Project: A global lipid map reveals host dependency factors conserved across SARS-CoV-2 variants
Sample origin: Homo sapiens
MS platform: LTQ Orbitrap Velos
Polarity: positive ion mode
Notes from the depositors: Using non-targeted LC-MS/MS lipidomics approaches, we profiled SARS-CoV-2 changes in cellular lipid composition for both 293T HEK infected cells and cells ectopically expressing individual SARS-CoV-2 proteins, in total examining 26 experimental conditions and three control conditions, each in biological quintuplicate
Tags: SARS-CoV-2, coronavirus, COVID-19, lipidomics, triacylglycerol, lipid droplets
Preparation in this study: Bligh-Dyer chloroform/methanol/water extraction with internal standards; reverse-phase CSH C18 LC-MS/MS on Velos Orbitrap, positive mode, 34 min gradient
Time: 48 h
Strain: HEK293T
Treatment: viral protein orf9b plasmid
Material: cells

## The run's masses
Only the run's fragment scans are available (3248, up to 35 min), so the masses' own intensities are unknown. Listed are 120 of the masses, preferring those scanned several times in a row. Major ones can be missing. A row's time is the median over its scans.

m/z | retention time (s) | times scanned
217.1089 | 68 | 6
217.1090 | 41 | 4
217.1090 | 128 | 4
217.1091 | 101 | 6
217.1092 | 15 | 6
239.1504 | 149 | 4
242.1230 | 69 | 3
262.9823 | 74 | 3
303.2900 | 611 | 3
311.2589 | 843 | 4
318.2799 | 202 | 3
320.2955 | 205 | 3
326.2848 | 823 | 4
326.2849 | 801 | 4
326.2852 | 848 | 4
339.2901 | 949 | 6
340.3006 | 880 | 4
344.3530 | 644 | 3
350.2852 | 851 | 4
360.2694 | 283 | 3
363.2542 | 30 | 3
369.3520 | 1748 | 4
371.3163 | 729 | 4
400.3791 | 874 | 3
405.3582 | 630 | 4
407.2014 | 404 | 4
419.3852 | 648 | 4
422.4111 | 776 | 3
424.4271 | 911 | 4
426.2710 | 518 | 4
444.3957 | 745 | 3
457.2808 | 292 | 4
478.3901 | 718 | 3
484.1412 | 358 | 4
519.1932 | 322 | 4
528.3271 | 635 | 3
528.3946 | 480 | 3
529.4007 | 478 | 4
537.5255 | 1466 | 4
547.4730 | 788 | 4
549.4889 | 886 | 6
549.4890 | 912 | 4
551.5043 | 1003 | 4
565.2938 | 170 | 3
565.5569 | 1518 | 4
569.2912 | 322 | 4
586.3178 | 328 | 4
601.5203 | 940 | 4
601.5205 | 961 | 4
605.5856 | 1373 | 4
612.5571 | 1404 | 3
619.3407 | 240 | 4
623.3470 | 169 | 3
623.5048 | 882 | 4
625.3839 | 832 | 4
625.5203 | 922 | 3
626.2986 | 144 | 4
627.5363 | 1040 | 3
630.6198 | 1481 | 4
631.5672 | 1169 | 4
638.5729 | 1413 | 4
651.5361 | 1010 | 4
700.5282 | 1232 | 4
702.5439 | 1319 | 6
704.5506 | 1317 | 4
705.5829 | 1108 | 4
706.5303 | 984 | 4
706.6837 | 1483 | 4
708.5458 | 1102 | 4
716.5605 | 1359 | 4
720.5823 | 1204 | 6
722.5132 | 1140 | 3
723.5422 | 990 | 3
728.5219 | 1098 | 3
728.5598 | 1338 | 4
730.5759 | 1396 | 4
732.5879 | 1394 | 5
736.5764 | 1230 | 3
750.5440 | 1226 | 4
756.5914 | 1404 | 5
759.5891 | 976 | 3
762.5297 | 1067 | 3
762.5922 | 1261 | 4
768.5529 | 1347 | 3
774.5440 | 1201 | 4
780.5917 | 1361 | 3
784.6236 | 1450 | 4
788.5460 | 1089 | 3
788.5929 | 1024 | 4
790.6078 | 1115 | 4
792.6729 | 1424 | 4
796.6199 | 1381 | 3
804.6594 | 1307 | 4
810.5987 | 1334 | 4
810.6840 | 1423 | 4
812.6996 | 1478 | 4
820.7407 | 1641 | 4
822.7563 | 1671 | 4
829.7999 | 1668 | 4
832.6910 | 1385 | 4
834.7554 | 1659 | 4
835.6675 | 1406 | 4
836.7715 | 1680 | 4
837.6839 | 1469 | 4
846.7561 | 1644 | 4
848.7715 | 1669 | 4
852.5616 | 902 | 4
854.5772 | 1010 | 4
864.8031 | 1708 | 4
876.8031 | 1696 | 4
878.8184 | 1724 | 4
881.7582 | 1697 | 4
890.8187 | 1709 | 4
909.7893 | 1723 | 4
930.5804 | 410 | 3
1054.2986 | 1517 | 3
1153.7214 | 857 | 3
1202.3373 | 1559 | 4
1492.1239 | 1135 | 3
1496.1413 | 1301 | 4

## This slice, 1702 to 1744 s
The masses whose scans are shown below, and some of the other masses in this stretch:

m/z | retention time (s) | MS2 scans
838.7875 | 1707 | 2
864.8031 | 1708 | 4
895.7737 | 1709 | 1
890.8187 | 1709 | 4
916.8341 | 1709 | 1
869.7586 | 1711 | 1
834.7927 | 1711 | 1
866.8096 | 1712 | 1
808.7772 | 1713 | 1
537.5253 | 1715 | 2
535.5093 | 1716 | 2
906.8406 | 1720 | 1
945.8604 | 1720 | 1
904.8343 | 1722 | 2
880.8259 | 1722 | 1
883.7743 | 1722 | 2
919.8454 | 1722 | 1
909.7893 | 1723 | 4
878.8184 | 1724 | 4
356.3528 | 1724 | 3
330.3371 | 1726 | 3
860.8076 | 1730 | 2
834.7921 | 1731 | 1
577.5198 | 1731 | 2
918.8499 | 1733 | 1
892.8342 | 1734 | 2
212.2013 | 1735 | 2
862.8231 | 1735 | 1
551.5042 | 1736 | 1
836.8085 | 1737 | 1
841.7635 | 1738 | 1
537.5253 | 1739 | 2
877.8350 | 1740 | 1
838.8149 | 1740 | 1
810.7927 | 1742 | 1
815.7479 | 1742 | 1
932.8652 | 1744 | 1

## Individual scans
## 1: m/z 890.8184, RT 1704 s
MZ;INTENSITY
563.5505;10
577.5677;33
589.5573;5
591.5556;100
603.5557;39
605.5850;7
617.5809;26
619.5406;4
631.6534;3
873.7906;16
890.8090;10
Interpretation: Best ion formula, uncertain: C56H108NO6+.

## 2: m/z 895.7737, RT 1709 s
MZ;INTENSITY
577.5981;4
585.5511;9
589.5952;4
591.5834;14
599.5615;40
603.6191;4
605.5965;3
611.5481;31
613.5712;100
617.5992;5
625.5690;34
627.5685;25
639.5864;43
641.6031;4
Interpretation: The ion is C56H104NaO6+. This scan alone may not settle the call.

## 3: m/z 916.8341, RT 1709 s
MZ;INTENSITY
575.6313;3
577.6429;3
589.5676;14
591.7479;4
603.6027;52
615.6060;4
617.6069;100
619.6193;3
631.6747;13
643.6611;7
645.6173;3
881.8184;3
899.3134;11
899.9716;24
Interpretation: Best ion formula, uncertain: C58H110NO6+.

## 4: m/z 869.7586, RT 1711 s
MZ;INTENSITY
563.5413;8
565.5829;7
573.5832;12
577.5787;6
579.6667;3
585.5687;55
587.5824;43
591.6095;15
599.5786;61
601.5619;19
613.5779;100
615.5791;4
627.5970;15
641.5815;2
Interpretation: Ion C56H101O6+, likely [M+H]+ of C56H100O6; structure open. This scan alone may not settle the call. Estimated probability 0.71.
Assigned peaks: 563.5413 C37H71O3+; 591.6095 C40H79O2+; 599.5786 C41H75O2+; 613.5779 C38H77O5+

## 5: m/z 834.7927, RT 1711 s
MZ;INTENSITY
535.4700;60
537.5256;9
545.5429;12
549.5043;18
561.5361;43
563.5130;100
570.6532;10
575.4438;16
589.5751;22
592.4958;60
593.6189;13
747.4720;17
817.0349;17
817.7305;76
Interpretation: Best ion formula, uncertain: C53H104NO5+. This scan alone may not settle the call. Much of the strong signal is not assigned to this ion.

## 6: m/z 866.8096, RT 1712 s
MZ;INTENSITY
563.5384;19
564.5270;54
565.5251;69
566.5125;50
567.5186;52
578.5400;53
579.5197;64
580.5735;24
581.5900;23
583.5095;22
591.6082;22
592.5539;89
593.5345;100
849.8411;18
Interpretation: Best ion formula, uncertain: C54H106NO6+. What was isolated is the M+2 isotope of that ion.

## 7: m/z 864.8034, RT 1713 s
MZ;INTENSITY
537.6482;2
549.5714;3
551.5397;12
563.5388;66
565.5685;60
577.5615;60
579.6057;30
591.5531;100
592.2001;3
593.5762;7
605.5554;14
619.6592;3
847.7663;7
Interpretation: The ion is C54H106NO6+. This scan alone may not settle the call.

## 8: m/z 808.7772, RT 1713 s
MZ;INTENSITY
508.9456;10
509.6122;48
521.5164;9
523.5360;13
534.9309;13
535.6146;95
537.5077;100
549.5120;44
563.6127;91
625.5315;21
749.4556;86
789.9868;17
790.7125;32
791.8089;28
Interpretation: Best ion formula, uncertain: C51H102NO5+.

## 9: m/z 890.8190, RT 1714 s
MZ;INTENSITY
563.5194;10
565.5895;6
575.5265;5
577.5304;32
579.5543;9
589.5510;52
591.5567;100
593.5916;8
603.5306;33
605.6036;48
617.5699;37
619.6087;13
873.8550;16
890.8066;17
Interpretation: Best ion formula, uncertain: C56H108NO6+.

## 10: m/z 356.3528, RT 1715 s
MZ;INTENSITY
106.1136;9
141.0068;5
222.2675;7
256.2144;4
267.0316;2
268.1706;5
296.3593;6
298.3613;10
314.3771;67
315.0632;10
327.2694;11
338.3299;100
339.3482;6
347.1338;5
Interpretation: The ion is C22H46NO2+. Much of the strong signal is not assigned to this ion.

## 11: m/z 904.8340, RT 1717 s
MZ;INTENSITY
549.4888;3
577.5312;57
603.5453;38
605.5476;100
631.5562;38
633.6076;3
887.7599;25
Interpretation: Best ion formula, uncertain: C57H110NO6+.

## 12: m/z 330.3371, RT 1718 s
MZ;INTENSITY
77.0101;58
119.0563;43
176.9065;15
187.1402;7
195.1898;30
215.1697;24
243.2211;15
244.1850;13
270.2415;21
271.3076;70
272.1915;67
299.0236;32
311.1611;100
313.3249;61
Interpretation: The ion is C20H44NO2+. Much of the strong signal is not assigned to this ion.

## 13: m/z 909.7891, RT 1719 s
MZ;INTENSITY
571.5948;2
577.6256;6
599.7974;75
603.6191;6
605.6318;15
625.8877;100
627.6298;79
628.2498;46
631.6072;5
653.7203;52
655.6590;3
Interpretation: The ion is C57H106NaO6+. This scan alone may not settle the call.

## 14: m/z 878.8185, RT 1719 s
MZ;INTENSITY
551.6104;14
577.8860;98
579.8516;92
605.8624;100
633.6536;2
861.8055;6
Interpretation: Best ion formula, uncertain: C55H108NO6+. Much of the strong signal is not assigned to this ion.

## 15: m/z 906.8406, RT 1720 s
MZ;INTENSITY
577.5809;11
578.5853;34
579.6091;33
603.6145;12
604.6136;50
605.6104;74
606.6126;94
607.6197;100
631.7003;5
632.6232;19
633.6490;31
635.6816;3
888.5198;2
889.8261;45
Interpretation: Best ion formula, uncertain: C57H110NO6+. What was isolated is the M+2 isotope of that ion.

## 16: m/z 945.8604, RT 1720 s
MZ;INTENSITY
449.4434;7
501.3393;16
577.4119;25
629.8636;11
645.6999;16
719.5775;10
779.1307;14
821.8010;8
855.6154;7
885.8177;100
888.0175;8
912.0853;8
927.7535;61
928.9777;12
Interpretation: Best ion formula, uncertain: C59H113N2O6+. Another ion of the same compound would help confirm this.

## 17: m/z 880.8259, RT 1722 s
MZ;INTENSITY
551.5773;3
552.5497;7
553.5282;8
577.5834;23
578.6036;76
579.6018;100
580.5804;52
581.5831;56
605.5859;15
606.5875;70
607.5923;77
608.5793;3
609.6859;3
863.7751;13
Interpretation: Best ion formula, uncertain: C55H108NO6+. What was isolated is the M+2 isotope of that ion.

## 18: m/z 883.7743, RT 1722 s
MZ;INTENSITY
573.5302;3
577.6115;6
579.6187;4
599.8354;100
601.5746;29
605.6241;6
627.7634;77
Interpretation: The ion is C55H104NaO6+. This scan alone may not settle the call.

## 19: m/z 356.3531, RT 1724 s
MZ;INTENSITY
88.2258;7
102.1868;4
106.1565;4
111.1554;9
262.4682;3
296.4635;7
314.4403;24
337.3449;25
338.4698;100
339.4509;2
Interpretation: The ion is C22H46NO2+. This scan alone may not settle the call. Much of the strong signal is not assigned to this ion.

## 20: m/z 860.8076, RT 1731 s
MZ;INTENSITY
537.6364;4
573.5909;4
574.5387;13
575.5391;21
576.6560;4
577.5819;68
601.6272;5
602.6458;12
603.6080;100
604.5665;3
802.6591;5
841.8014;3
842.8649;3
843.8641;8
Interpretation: Best ion formula, uncertain: C55H106NO5+. This scan alone may not settle the call. Estimated probability 0.81.
Assigned peaks: 575.5391 C38H71O3+; 603.6080 C41H79O2+

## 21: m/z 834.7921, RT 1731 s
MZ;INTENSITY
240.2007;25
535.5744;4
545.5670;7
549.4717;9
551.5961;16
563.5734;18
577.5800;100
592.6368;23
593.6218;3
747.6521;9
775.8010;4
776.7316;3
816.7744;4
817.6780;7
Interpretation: Ion C53H104NO5+, likely [M+H]+ of C53H103NO5; structure open. Estimated probability 0.78.
Assigned peaks: 545.5670 C38H73O+
Structure candidates for C53H103NO5 [M+H]+, most likely first: 0.10 CCCCCC=CCCCCCCCC(=O)OCCCCCCCCCCCCCCCCCCCCCC(=O)NC(CO)C(O)CCCCCCCCCCCCC; 0.10 CCCCCC=CCCCCCCCC(=O)OCCCCCCCCCCCCCCCCCCCCCCCC(=O)NC(CO)C(O)CCCCCCCCCCC; 0.09 CCCCCC=CCCCCCCCC(=O)OCCCCCCCCCCCCCC(=O)NC(CO)C(O)CCCCCCCCCCCCCCCCCCCCC; 0.09 CCCCCC=CCCCCCCCC(=O)OCCCCCCCCCCCCCCCCCCCCCCC(=O)NC(CO)C(O)CCCCCCCCCCCC; 0.08 CCCCCC=CCCCCCCCC(=O)OCCCCCCCCCCCCC(=O)NC(CO)C(O)CCCCCCCCCCCCCCCCCCCCCC; 0.54 something else

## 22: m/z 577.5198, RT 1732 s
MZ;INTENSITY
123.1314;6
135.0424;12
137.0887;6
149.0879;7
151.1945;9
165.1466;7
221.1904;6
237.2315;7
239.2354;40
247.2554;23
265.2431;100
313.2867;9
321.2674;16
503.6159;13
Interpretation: Best ion formula, uncertain: C37H69O4+. This scan alone may not settle the call. Much of the strong signal is not assigned to this ion.

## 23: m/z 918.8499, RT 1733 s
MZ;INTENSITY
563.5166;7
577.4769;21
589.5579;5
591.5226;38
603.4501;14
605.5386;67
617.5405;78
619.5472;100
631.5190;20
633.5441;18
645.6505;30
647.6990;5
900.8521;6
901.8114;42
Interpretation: Best ion formula, uncertain: C58H112NO6+.

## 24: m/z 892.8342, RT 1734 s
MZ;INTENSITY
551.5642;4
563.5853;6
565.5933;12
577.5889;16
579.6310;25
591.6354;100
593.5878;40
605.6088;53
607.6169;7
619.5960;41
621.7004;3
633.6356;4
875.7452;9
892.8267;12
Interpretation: Best ion formula, uncertain: C56H110NO6+. This scan alone may not settle the call.

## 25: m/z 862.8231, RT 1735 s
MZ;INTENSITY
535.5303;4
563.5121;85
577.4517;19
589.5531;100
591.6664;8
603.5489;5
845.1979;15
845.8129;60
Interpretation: Best ion formula, uncertain: C55H108NO5+.

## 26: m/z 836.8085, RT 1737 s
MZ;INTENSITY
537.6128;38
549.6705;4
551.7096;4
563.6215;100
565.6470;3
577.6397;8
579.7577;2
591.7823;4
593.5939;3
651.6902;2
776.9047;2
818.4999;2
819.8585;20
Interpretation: Best ion formula, uncertain: C53H106NO5+.

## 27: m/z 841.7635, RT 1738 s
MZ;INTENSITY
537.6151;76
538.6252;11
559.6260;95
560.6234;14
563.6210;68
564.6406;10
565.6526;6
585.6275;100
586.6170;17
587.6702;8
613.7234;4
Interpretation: Best ion formula, uncertain: C53H102NaO5+. Another ion of the same compound would help confirm this.

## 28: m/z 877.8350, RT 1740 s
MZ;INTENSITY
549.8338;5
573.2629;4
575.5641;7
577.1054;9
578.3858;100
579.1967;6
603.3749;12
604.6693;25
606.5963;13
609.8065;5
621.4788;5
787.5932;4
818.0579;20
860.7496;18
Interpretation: Best ion formula, uncertain: C55H109N2O5+. This scan alone may not settle the call. Much of the strong signal is not assigned to this ion.

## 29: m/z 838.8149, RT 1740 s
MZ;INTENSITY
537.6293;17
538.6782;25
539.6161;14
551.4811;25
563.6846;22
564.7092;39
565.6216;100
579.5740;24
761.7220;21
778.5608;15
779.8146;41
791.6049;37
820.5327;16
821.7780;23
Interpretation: Best ion formula, uncertain: C53H106NO5+. What was isolated is the M+2 isotope of that ion.

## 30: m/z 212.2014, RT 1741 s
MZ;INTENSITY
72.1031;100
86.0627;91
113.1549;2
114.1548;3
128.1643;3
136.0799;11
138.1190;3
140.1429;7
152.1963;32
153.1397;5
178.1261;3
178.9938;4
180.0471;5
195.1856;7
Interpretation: Best ion formula, uncertain: C13H26NO+. This scan alone may not settle the call. Much of the strong signal is not assigned to this ion.

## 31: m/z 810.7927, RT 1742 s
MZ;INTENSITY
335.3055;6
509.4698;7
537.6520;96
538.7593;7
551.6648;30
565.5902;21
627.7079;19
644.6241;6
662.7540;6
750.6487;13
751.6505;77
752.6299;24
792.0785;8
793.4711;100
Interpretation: Best ion formula, uncertain: C51H104NO5+.

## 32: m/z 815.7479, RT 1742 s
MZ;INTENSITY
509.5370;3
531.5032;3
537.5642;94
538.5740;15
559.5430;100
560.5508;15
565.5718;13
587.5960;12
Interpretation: Best ion formula, uncertain: C51H100NaO5+. Another ion of the same compound would help confirm this.

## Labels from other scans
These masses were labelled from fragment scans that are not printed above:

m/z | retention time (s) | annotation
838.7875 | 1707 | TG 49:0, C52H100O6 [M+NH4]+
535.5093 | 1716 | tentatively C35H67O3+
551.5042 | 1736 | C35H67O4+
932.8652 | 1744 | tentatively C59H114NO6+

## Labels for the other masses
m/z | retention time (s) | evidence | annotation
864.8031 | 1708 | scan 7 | probably C54H106NO6+
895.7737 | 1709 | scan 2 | probably C56H104NaO6+
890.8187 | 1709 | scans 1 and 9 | tentatively C56H108NO6+
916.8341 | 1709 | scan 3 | tentatively C58H110NO6+
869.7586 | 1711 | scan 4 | probably C56H100O6 [M+H]+
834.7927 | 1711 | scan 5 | tentatively C53H104NO5+ (the spectrum may be mixed)
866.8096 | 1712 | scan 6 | perhaps an isotope peak of C54H106NO6+
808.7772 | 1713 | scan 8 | tentatively C51H102NO5+
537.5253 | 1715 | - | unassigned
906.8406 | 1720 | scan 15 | perhaps an isotope peak of C57H110NO6+
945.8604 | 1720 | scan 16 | tentatively C59H113N2O6+
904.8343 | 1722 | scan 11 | tentatively C57H110NO6+
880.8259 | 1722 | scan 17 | perhaps an isotope peak of C55H108NO6+
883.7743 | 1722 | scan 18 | probably C55H104NaO6+
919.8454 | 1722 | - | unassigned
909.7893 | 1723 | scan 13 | probably C57H106NaO6+
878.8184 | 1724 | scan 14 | tentatively C55H108NO6+ (the spectrum may be mixed)
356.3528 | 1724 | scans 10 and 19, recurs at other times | probably C22H46NO2+ (the spectrum may be mixed) (perhaps background, or a peak's tail)
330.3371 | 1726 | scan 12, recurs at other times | probably C20H44NO2+ (the spectrum may be mixed) (perhaps background, or a peak's tail)
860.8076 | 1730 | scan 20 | tentatively C55H106NO5+
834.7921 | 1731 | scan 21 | probably C53H103NO5 [M+H]+
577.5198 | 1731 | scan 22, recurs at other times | tentatively C37H69O4+ (the spectrum may be mixed) (perhaps background, or a peak's tail)
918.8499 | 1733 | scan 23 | tentatively C58H112NO6+
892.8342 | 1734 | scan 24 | tentatively C56H110NO6+
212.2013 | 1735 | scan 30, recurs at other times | tentatively C13H26NO+ (the spectrum may be mixed) (perhaps background, or a peak's tail)
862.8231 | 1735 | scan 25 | tentatively C55H108NO5+
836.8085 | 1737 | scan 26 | tentatively C53H106NO5+
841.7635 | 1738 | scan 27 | tentatively C53H102NaO5+
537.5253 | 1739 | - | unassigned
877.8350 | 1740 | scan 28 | tentatively C55H109N2O5+ (the spectrum may be mixed)
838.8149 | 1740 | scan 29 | perhaps an isotope peak of C53H106NO5+
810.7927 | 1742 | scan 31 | tentatively C51H104NO5+
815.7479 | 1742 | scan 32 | tentatively C51H100NaO5+